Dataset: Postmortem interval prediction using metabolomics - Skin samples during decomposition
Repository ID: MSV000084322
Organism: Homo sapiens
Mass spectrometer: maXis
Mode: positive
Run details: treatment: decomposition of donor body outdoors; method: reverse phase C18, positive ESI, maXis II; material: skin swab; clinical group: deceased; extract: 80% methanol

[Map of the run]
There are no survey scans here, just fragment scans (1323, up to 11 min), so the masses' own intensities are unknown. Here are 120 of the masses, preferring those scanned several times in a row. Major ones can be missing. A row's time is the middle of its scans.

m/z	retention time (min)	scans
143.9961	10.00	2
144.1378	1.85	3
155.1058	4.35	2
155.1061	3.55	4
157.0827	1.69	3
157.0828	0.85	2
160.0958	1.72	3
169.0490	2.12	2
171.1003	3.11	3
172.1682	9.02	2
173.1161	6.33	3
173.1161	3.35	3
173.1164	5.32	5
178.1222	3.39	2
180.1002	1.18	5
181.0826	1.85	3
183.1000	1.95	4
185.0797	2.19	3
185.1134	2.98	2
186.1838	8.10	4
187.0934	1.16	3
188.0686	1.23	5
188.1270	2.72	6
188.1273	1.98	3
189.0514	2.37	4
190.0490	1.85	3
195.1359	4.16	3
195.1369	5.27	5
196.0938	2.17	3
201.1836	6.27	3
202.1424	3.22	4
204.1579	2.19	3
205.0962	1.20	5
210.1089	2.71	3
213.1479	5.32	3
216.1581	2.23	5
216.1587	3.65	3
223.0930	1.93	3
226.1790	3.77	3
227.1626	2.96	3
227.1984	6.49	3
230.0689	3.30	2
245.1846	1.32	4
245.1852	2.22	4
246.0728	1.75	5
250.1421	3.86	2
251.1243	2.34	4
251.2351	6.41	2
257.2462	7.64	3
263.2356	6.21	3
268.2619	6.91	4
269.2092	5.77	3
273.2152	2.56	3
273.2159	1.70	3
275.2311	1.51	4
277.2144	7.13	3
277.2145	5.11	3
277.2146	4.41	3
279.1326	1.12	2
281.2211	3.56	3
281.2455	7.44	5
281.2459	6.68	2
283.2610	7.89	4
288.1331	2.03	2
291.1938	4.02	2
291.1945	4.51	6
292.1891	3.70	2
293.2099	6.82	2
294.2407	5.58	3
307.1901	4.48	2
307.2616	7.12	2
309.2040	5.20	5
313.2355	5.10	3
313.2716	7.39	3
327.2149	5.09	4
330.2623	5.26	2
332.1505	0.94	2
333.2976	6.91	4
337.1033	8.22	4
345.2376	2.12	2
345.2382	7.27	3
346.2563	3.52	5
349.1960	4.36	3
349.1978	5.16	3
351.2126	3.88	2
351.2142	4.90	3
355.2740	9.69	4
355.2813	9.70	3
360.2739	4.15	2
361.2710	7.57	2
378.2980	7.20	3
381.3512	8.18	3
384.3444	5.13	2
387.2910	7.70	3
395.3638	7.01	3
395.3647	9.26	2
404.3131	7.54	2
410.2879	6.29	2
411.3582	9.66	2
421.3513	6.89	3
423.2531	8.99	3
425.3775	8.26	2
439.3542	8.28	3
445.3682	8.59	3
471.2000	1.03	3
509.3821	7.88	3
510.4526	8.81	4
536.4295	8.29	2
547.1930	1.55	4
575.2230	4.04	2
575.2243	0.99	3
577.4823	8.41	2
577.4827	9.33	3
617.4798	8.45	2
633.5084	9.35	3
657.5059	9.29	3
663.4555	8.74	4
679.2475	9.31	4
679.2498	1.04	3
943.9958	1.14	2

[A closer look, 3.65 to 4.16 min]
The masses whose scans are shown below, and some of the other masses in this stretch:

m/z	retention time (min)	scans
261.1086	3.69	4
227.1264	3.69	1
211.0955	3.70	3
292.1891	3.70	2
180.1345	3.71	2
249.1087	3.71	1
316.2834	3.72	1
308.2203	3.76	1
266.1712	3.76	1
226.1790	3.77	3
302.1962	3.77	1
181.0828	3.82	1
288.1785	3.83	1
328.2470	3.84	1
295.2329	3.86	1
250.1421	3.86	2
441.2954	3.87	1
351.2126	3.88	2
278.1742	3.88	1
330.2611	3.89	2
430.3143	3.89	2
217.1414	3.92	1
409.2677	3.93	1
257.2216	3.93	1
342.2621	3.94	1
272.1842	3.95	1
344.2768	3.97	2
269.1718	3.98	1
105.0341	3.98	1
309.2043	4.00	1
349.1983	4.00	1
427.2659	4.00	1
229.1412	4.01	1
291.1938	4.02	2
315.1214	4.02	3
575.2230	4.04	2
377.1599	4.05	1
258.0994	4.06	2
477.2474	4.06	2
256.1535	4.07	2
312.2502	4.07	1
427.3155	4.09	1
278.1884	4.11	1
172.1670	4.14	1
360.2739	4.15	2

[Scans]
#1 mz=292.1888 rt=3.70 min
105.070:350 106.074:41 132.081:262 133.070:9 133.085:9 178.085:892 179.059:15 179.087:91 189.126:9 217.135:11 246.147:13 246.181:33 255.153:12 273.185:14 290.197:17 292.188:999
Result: C17H26NO3+; most likely C17H25NO3 as [M+H]+. No structure assigned.
Peak formulas, by exact mass:
  292.188: C17H26NO3+ precursor
  178.085: C10H12NO2+ loss of C7H14O
  132.081: C9H10N+ loss of C8H16O3
  105.070: C8H9+ loss of C9H17NO3
Chance of each structure for C17H25NO3 [M+H]+:
  CCCCCC(=O)CC(NCCc1ccccc1)C(=O)O (in silico) (18%)
  none of these (82%)

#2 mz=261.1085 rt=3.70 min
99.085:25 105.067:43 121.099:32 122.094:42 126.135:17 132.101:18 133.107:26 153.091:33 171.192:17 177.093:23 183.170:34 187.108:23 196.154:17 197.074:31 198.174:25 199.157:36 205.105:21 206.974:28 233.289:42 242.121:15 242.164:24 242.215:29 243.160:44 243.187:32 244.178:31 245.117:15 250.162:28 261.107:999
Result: Ion formula probably C13H18NaO4+. This ion alone may not settle the call.

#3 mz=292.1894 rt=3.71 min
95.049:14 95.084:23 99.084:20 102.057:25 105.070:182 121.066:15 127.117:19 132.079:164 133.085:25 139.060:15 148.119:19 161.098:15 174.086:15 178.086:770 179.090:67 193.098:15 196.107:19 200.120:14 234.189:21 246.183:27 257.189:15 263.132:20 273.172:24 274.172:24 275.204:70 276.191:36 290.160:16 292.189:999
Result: Ion formula probably C17H26NO3+. A better scan would help confirm this.
Peak formulas, by exact mass:
  292.189: C17H26NO3+ precursor
  178.086: C10H12NO2+ loss of C7H14O
  105.070: C8H9+ loss of C9H17NO3

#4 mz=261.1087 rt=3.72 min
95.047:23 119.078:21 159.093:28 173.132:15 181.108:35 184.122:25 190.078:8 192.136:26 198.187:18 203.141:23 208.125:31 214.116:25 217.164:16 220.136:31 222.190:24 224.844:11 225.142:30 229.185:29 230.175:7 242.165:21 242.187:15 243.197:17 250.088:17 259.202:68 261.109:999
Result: Ion formula C13H18NaO4+; adduct and structure open. This ion alone may not settle the call.

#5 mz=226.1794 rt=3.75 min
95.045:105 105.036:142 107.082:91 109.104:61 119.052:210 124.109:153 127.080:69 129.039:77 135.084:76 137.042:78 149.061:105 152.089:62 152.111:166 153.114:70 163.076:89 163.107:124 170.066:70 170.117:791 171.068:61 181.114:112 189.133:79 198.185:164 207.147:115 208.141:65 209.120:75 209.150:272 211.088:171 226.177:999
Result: Neutral losses: CO to 198.185, C4H8 to 170.117.

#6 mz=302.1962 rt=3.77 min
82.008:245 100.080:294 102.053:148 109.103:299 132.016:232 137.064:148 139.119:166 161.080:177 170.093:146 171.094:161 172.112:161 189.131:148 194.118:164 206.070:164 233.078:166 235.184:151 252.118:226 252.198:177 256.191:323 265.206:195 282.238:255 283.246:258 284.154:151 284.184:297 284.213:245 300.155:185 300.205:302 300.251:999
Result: Ion formula probably C15H28NO5+. A better scan would help confirm this. Some main peaks are unassigned, so the spectrum may be mixed.

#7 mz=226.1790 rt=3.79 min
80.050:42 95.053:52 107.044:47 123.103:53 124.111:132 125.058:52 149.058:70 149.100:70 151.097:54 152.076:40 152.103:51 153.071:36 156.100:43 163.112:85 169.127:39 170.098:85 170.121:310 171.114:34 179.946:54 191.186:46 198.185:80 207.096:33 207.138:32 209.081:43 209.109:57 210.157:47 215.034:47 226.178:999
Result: Ion formula probably C13H24NO2+. A better scan would help confirm this.

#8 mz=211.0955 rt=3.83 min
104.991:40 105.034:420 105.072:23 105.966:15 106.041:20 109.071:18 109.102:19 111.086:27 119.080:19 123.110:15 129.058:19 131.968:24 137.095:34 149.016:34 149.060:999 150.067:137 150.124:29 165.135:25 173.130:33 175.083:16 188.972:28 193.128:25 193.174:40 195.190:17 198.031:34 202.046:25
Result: [M+H]+ of C11H14O4, probably 2-(2-Hydroxyethoxy)ethyl benzoate, O=C(OCCOCCO)c1ccccc1.
Peak formulas, by exact mass:
  149.060: C9H9O2+ (*CCOC(=O)c1ccccc1)
  105.034: C7H5O+ benzoyl
Chance of each structure for C11H14O4 [M+H]+:
  2-(2-Hydroxyethoxy)ethyl benzoate, O=C(OCCOCCO)c1ccccc1 (74%)
  none of these (26%)

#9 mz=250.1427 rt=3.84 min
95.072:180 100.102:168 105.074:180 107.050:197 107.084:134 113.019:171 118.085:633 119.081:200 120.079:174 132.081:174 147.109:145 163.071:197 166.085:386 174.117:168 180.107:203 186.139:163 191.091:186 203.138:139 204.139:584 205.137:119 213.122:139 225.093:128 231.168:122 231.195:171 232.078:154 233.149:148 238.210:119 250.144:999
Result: Ion formula C14H20NO3+; adduct and structure open.

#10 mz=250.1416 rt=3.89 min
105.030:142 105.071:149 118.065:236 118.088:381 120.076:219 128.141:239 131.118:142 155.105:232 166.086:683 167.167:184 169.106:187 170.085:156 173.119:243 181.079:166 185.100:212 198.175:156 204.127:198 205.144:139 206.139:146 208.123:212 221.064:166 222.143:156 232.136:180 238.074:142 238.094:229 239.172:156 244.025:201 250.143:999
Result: Ion formula probably C14H20NO3+. A better scan would help confirm this.

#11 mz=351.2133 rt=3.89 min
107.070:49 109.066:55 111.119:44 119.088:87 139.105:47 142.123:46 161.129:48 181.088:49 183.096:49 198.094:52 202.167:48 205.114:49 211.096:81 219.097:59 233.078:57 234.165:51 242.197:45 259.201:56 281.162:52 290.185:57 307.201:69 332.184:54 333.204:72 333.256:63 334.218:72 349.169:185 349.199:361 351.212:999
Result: Ion formula probably C18H32NaO5+. A better scan would help confirm this.

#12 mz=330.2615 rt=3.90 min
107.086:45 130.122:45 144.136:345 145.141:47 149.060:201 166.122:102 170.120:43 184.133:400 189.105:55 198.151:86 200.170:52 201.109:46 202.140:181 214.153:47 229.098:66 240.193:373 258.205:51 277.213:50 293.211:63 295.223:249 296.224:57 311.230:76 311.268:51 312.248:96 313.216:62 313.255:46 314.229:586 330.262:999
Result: Ion formula C18H36NO4+; adduct and structure open. A better scan would help confirm this.

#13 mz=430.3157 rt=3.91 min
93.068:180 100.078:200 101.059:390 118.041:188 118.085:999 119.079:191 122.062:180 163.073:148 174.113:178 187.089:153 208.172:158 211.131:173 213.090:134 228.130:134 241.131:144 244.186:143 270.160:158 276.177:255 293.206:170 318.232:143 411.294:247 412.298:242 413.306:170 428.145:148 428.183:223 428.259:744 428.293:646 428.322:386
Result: Small ions: 118.085 C5H12NO2+.

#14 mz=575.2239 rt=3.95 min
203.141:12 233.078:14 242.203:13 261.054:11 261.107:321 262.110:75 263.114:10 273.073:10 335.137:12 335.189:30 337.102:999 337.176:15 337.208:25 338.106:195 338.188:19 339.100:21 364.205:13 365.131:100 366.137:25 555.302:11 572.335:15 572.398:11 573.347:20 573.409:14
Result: Ion formula probably C31H36NaO9+.
Peak formulas, by exact mass:
  337.102: C18H18NaO5+

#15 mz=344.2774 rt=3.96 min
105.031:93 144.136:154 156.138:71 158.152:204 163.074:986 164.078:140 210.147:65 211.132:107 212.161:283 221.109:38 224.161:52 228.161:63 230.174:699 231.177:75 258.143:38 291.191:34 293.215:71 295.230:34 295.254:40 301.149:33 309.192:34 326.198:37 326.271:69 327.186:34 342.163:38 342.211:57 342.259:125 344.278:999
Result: Ion formula probably C19H38NO4+.
Peak formulas, by exact mass:
  344.278: C19H38NO4+ precursor
  326.271: C19H36NO3+ loss of H2O
  230.174: C12H24NO3+ loss of C7H14O
  228.161: C12H22NO3+ loss of C7H16O
  163.074: C10H11O2+
  158.152: C9H20NO+ loss of C10H18O3
  156.138: C9H18NO+ loss of C10H20O3

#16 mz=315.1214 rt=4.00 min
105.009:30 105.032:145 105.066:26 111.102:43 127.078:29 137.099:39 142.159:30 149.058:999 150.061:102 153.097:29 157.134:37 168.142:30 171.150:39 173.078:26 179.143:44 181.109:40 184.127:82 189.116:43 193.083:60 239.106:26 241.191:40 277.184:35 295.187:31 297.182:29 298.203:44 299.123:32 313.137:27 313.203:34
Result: Likely Diethylene glycol dibenzoate, O=C(OCCOCCOC(=O)c1ccccc1)c1ccccc1 or a close isomer (C18H18O5, [M+H]+).
Peak formulas, by exact mass:
  149.058: C9H9O2+ loss of C9H10O3
  105.032: C7H5O+
Chance of each structure for C18H18O5 [M+H]+:
  Diethylene glycol dibenzoate, O=C(OCCOCCOC(=O)c1ccccc1)c1ccccc1 (43%)
  none of these (57%)

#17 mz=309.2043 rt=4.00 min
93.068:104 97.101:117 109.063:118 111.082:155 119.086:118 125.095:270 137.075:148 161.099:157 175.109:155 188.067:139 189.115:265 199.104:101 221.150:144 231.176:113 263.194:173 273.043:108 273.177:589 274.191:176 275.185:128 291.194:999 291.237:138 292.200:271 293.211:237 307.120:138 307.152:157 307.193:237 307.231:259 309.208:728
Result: Ion formula probably C18H29O4+. A better scan would help confirm this.

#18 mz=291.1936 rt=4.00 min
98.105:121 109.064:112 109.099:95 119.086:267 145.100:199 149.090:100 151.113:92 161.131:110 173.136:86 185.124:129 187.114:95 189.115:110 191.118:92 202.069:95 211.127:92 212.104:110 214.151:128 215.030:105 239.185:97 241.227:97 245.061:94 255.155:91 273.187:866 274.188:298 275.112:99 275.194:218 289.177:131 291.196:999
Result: Ion formula probably C18H27O3+.

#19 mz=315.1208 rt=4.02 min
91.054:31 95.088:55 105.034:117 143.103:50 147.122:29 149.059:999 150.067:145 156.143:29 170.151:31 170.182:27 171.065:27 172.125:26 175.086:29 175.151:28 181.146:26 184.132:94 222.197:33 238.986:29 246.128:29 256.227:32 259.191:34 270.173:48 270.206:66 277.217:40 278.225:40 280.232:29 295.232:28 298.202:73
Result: Ion formula probably C18H19O5+.
Peak formulas, by exact mass:
  149.059: C9H9O2+ loss of C9H10O3
  105.034: C7H5O+
Chance of each structure for C18H18O5 [M+H]+:
  Diethylene glycol dibenzoate, O=C(OCCOCCOC(=O)c1ccccc1)c1ccccc1 (38%)
  none of these (62%)

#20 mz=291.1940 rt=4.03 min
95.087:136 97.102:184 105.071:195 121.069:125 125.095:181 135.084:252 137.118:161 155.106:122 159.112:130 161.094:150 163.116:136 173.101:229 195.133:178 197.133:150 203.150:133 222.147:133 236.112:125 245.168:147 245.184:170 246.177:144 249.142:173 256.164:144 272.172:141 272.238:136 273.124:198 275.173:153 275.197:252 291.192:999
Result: Ion formula probably C18H27O3+. Some main peaks are unassigned, so the spectrum may be mixed.

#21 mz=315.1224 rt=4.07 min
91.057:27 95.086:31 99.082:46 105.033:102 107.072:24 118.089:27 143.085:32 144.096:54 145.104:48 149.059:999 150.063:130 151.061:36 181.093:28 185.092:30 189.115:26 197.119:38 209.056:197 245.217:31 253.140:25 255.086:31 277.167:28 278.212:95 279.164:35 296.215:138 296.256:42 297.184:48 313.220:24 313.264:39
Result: Ion formula probably C18H19O5+.
Peak formulas, by exact mass:
  149.059: C9H9O2+ loss of C9H10O3
  105.033: C7H5O+
  99.082: C6H11O+
Chance of each structure for C18H18O5 [M+H]+:
  Diethylene glycol dibenzoate, O=C(OCCOCCOC(=O)c1ccccc1)c1ccccc1 (43%)
  none of these (57%)

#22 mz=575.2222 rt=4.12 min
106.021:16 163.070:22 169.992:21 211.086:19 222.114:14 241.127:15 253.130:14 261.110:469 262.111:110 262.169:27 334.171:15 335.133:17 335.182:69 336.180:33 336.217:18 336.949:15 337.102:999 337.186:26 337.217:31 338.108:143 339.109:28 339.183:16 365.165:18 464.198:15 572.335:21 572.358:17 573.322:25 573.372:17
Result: Ion formula probably C31H36NaO9+.
Peak formulas, by exact mass:
  337.102: C18H18NaO5+

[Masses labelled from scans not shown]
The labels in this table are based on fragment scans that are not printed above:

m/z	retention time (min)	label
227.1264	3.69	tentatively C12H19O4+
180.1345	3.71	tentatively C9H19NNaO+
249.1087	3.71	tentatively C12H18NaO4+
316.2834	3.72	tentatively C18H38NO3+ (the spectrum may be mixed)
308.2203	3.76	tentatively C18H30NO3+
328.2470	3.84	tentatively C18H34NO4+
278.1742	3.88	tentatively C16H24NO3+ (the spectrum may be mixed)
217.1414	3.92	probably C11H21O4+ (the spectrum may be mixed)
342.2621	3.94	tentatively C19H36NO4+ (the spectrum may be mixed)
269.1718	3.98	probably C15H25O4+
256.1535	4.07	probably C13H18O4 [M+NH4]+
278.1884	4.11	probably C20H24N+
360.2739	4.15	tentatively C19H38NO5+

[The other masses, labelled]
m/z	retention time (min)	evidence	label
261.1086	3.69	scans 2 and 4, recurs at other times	tentatively C13H18NaO4+ (perhaps background, or a peak's tail)
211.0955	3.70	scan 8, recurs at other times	likely 2-(2-Hydroxyethoxy)ethyl benzoate, C11H14O4 [M+H]+, usually a lab contaminant (perhaps background, or a peak's tail)
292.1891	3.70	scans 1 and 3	probably C17H25NO3 [M+H]+
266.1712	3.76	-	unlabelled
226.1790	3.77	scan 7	tentatively C13H24NO2+
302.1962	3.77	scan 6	tentatively C15H28NO5+ (the spectrum may be mixed)
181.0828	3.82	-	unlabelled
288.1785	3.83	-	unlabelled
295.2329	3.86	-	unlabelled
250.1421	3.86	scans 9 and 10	probably C14H20NO3+
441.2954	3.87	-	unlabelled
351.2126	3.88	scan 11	tentatively C18H32NaO5+
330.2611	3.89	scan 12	probably C18H36NO4+
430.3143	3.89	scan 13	unlabelled
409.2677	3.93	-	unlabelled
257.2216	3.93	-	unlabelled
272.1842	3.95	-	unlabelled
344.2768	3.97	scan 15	tentatively C19H38NO4+
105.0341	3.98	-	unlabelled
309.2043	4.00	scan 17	tentatively C18H29O4+
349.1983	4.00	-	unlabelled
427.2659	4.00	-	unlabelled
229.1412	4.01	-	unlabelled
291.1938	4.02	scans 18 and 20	tentatively C18H27O3+
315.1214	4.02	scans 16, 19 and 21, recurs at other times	likely Diethylene glycol dibenzoate or an isomer, C18H18O5 [M+H]+, usually a lab contaminant (perhaps background, or a peak's tail)
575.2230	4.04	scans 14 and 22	tentatively C31H36NaO9+
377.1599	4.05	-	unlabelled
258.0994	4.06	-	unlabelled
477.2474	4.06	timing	probably [2M+H]+ of the molecule that gives 256.1535 (C13H18O4)
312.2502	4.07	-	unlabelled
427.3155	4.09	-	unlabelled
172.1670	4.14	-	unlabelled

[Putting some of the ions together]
- At 4.07 min, 2 masses probably come from one molecule, C13H18O4: 256.1535 [M+NH4]+ and 477.2474 [2M+H]+.